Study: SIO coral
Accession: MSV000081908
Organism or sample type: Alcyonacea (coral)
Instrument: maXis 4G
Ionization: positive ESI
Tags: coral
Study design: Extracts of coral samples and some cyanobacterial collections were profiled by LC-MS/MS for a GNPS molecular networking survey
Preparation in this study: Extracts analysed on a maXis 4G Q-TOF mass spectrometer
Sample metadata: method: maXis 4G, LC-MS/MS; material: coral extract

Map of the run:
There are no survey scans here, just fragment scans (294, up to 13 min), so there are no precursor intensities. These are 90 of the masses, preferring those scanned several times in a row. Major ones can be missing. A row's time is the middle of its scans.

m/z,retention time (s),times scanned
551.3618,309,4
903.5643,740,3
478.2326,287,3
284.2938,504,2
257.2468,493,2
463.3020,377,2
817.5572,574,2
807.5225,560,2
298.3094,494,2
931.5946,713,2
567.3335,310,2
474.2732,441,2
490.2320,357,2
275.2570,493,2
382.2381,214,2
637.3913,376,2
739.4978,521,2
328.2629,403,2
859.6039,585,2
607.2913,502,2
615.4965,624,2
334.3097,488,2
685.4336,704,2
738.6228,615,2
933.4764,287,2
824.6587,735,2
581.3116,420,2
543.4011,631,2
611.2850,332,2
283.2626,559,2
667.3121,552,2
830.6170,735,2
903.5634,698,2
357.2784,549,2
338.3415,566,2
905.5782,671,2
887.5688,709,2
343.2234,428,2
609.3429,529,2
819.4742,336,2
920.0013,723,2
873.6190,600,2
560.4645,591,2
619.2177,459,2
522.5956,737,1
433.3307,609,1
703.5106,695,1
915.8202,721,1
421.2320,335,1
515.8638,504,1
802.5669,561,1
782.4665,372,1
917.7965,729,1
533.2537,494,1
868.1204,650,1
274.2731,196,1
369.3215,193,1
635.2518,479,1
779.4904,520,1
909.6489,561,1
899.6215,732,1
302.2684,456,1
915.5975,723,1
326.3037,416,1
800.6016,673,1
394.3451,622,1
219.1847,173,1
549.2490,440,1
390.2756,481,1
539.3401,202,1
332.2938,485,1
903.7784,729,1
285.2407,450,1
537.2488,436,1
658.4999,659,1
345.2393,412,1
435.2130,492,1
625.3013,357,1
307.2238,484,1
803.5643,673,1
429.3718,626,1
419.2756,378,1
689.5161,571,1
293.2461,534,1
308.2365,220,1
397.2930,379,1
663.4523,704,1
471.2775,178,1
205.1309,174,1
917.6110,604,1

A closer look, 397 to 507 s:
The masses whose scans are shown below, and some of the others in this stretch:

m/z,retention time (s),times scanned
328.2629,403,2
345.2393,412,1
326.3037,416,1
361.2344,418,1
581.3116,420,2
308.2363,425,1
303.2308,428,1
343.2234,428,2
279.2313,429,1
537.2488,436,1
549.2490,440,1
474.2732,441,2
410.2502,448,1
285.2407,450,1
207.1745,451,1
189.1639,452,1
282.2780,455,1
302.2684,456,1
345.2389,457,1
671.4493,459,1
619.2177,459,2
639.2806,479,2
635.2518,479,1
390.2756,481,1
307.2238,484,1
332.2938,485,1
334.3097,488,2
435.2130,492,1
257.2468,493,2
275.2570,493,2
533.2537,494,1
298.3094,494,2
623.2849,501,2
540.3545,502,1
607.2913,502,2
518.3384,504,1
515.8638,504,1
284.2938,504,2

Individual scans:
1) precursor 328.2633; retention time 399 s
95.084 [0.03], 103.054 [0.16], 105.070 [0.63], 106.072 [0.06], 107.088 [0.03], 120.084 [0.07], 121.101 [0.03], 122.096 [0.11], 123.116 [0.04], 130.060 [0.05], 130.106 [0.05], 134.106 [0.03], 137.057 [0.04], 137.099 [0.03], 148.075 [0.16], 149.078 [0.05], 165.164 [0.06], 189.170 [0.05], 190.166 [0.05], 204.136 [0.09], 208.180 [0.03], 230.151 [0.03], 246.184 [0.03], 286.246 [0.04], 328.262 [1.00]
C22H34NO+; most likely C22H33NO as [M+H]+. No structure assigned. Confidence 0.73.
Peaks:
  103.054 = C8H7+
  105.070 = C8H9+
  121.101 = C9H13+
  122.096 = C8H12N+
  123.116 = C9H15+
  148.075 = C9H10NO+ (loss of C13H24)
  165.164 = C12H21+ (loss of C10H13NO)
  246.184 = C16H24NO+ (loss of C6H10)
  328.262 = precursor

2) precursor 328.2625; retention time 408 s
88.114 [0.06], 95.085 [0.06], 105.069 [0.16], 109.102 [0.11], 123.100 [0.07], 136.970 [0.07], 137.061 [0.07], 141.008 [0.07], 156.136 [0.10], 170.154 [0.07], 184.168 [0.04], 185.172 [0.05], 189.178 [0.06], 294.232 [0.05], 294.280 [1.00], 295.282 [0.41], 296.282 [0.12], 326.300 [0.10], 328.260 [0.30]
Ion formula probably C22H34NO+. A better scan would help confirm this. Much of the strong signal is not assigned to this ion.

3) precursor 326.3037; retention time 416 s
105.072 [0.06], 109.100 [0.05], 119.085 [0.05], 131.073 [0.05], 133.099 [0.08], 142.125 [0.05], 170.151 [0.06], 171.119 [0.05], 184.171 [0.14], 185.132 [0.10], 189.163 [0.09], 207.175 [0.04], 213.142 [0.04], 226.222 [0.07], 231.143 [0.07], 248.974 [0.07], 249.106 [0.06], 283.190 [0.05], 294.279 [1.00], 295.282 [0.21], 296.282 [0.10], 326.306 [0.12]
Ion formula probably C20H40NO2+. Confidence 0.79.
Peaks:
  109.100 = C8H13+
  119.085 = C9H11+
  294.279 = C19H36NO+ (loss of CH4O)
  326.306 = precursor

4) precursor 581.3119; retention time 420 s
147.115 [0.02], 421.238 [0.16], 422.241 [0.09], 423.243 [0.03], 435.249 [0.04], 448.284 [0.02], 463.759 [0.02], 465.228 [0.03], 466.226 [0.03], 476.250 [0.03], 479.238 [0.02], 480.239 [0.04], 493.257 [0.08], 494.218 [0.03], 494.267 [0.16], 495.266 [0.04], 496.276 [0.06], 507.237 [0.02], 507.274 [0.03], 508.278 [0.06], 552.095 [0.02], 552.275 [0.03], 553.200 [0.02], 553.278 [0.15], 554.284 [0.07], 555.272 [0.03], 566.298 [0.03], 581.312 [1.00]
C35H41N4O4+; most likely C35H40N4O4 as [M+H]+. No structure assigned. Confidence 0.79.
Peaks:
  422.241 = C25H32N3O3+ (loss of C10H9NO)
  435.249 = C26H33N3O3+•
  448.284 = C29H38NO3+ (loss of C6H3N3O)
  466.226 = C33H28N3+
  476.250 = C28H34N3O4+ (loss of C7H7N)
  480.239 = C31H32N2O3+•
  493.257 = C31H33N4O2+ (loss of C4H8O2)
  494.218 = C31H30N2O4+•
  494.267 = C33H36NO3+ (loss of C2H5N3O)
  507.237 = C31H31N4O3+ (loss of C4H10O)
  507.274 = C32H35N4O2+ (loss of C3H6O2)
  553.278 = C33H37N4O4+ (loss of C2H4)
  581.312 = precursor

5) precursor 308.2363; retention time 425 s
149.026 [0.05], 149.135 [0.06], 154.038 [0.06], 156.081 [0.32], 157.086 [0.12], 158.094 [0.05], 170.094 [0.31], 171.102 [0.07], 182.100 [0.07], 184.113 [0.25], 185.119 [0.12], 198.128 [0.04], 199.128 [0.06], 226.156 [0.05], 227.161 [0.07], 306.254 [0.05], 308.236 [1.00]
Low-mass fragments fit 156.081 C11H10N+. No confident formula. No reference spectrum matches.

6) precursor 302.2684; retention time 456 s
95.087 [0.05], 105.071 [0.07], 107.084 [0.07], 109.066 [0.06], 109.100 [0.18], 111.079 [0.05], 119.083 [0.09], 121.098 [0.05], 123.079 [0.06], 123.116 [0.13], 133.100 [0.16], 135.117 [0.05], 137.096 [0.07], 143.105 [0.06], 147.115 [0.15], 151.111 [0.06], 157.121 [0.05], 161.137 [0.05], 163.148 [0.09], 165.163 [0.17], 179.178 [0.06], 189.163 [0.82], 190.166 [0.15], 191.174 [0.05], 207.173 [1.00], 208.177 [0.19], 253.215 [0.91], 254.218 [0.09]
Ion formula probably C17H36NO3+. Confidence 0.82.
Peaks:
  109.100 = C8H13+
  123.116 = C9H15+
  133.100 = C10H13+
  137.096 = C9H13O+
  151.111 = C10H15O+
  157.121 = C9H17O2+ (loss of C8H19NO)
  163.148 = C12H19+
  165.163 = C12H21+
  189.163 = C14H21+
  207.173 = C14H23O+
  253.215 = C16H29O2+

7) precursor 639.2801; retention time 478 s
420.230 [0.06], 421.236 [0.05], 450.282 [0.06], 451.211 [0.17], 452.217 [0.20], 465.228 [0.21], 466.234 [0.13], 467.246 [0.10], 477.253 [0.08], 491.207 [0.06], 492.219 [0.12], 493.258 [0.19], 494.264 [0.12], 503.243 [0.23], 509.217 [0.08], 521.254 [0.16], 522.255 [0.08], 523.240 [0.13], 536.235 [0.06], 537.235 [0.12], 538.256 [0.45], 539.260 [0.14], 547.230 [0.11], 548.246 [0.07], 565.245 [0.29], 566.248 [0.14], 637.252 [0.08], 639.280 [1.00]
Candidate ion formulas, none certain: C36H39N4O7+ 0.12. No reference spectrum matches.

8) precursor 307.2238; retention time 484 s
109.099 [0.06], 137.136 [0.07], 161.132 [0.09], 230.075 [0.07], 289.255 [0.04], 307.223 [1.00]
Ion formula probably C17H32NaO3+.

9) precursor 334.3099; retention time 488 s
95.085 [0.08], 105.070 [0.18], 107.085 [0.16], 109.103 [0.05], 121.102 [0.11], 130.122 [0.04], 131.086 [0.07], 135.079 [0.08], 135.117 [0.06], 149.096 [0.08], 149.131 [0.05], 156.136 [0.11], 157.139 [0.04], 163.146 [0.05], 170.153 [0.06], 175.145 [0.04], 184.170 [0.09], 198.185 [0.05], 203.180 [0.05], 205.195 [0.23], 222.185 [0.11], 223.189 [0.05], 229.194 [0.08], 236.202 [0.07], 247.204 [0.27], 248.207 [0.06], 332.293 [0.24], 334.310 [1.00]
Ion formula C22H40NO+; adduct and structure open. Confidence 0.99.
Peaks:
  95.085 = C7H11+
  105.070 = C8H9+
  107.085 = C8H11+
  130.122 = C7H16NO+
  131.086 = C10H11+
  135.079 = C9H11O+ (loss of C13H29N)
  135.117 = C10H15+ (loss of C12H25NO)
  149.096 = C10H13O+ (loss of C12H27N)
  149.131 = C11H17+ (loss of C11H23NO)
  170.153 = C10H20NO+ (loss of C12H20)
  184.170 = C11H22NO+ (loss of C11H18)
  198.185 = C12H24NO+ (loss of C10H16)
  205.195 = C15H25+ (loss of C7H15NO)
  222.185 = C14H24NO+ (loss of C8H16)
  247.204 = C17H27O+ (loss of C5H13N)
  334.310 = precursor

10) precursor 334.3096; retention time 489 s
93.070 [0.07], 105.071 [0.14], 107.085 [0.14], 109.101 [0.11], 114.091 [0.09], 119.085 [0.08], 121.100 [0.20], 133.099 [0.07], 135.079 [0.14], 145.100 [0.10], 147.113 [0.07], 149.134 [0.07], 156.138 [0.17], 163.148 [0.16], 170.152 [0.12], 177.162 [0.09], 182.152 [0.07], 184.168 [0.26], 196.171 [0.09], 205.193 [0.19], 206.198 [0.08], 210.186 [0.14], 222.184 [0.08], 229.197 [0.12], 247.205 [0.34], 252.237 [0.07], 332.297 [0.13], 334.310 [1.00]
Ion formula C22H40NO+; adduct and structure open.

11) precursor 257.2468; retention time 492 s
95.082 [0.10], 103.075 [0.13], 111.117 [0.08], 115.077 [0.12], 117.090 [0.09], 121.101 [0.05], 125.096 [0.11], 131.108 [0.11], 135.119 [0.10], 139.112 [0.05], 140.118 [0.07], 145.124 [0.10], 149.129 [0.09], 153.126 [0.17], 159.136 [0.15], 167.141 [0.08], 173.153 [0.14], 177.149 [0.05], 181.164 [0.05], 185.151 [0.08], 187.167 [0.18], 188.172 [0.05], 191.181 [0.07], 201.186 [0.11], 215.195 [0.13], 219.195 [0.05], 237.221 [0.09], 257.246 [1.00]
Ion formula C16H33O2+; adduct and structure open.

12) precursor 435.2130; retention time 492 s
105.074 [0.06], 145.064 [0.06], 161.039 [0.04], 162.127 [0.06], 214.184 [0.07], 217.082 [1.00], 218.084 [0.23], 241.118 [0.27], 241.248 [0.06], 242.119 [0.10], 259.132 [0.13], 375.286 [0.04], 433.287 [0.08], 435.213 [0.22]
Ion formula probably C25H32NaO5+. Confidence 0.67.
Peaks:
  145.064 = C10H9O+
  217.082 = C11H14NaO3+
  241.118 = C14H18NaO2+ (loss of C11H14O3)
  259.132 = C16H19O3+ (loss of C9H13NaO2)
  435.213 = precursor

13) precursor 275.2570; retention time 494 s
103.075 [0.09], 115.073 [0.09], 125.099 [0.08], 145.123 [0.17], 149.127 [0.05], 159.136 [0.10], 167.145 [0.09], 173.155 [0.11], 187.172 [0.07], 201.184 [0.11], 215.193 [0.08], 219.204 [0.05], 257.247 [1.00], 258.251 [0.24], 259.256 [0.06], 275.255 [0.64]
Losses from the precursor: H2O to 257.247. Candidate ion formulas, none certain: C16H35O3+ 0.88. The first would be C16H34O3 as [M+H]+. If C16H35O3+: fragments: 257.247 C16H33O2+, 201.184 C12H25O2+, 103.075 C5H11O2+. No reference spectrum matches.

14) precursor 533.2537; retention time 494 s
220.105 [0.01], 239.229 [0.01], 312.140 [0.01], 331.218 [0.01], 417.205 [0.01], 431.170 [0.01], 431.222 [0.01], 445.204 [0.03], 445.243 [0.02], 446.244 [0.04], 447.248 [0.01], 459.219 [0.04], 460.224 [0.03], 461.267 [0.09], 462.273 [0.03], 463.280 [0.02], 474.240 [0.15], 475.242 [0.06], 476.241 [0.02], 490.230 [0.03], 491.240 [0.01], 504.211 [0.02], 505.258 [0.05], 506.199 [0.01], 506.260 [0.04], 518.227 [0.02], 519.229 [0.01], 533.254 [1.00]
C33H33N4O3+; most likely C33H32N4O3 as [M+H]+. No structure assigned. A better scan would help confirm this. Confidence 0.75.
Peaks:
  417.205 = C28H25N4+ (loss of C5H8O3)
  431.222 = C29H27N4+ (loss of C4H6O3)
  445.204 = C31H27NO2+•
  459.219 = C32H29NO2+•
  460.224 = C32H30NO2+ (loss of CH3N3O)
  461.267 = C31H33N4+ (loss of C2O3)
  504.211 = C31H28N4O3+•
  505.258 = C32H33N4O2+ (loss of CO)
  533.254 = precursor

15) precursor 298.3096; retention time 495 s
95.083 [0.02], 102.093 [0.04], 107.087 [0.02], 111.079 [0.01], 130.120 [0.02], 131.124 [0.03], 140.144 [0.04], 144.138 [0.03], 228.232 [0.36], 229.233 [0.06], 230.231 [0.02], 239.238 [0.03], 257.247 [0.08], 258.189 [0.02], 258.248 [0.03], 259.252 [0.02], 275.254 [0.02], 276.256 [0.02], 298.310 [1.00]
Tentatively amylamine-C14:0, CCCCCCCCCCCCCC(=O)NCCCCC or a related isomer (C19H39NO, [M+H]+). A better scan would help confirm this. Confidence 0.69.
Possible structures for C19H39NO [M+H]+ (probability):
  0.12 amylamine-C14:0, CCCCCCCCCCCCCC(=O)NCCCCC
  0.88 something else
Peaks:
  144.138 = C8H18NO+ (loss of C11H22)
  228.232 = C14H30NO+ (loss of C5H10)
  298.310 = precursor

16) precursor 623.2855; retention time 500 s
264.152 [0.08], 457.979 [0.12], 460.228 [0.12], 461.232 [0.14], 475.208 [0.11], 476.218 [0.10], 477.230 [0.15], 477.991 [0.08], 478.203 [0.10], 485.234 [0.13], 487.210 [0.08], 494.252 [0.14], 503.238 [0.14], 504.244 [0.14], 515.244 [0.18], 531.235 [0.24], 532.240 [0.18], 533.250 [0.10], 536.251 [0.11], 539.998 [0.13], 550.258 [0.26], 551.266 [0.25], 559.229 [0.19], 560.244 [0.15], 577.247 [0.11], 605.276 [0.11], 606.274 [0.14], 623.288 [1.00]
Ion formula probably C36H39N4O6+. Confidence 0.61. Class: Tetrapyrroles and derivatives.
Peaks:
  460.228 = C23H32N4O6+•
  461.232 = C30H29N4O+ (loss of C6H10O5)
  477.230 = C35H29N2+
  478.203 = C34H26N2O+•
  503.238 = C29H33N3O5+•
  515.244 = C33H31N4O2+ (loss of C3H8O4)
  532.240 = C30H34N3O6+ (loss of C6H5N)
  536.251 = C33H34N3O4+ (loss of C3H5NO2)
  550.258 = C35H36NO5+ (loss of CH3N3O)
  551.266 = C33H35N4O4+ (loss of C3H4O2)
  559.229 = C34H31N4O4+
  605.276 = C36H37N4O5+ (loss of H2O)
  623.288 = precursor

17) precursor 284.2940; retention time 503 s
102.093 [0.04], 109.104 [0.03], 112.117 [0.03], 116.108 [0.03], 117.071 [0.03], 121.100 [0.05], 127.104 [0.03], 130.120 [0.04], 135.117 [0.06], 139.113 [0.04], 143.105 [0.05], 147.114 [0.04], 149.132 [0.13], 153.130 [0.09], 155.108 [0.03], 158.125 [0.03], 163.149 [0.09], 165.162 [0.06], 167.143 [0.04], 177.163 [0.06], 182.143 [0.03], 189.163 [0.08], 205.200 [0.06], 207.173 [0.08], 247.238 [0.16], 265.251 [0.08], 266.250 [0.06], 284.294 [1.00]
Ion formula probably C18H38NO+.

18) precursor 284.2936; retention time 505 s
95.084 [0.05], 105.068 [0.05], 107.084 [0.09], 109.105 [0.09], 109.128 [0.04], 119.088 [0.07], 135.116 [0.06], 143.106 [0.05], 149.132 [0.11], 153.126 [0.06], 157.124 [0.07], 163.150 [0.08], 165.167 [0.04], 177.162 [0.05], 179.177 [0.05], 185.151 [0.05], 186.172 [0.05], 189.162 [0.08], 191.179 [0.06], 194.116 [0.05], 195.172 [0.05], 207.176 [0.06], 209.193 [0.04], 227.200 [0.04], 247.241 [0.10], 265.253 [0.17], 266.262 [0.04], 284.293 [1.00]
Ion formula probably C18H38NO+.

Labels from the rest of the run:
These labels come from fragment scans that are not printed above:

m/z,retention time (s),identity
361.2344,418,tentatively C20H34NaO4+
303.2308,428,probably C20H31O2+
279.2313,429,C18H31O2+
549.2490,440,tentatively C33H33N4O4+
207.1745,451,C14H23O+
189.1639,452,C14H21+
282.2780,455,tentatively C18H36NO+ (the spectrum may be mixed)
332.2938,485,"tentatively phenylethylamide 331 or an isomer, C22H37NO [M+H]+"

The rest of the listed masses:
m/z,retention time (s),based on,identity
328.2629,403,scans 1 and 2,probably C22H33NO [M+H]+
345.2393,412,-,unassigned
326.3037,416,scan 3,tentatively C20H40NO2+
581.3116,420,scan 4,probably C35H40N4O4 [M+H]+
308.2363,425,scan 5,unassigned
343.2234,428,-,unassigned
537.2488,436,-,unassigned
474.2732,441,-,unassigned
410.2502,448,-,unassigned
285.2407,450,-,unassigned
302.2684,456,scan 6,tentatively C17H36NO3+
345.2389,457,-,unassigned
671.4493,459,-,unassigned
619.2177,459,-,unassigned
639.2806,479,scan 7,unassigned
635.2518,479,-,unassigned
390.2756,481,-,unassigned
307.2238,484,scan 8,tentatively C17H32NaO3+
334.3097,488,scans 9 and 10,C22H40NO+
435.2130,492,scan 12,tentatively C25H32NaO5+
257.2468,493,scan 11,probably C16H33O2+
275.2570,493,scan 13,unassigned
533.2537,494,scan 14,probably C33H32N4O3 [M+H]+
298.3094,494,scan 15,"tentatively amylamine-C14:0 or an isomer, C19H39NO [M+H]+"
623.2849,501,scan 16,tentatively C36H39N4O6+
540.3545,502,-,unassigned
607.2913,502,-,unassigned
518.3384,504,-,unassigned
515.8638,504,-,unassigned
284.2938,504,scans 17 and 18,tentatively C18H38NO+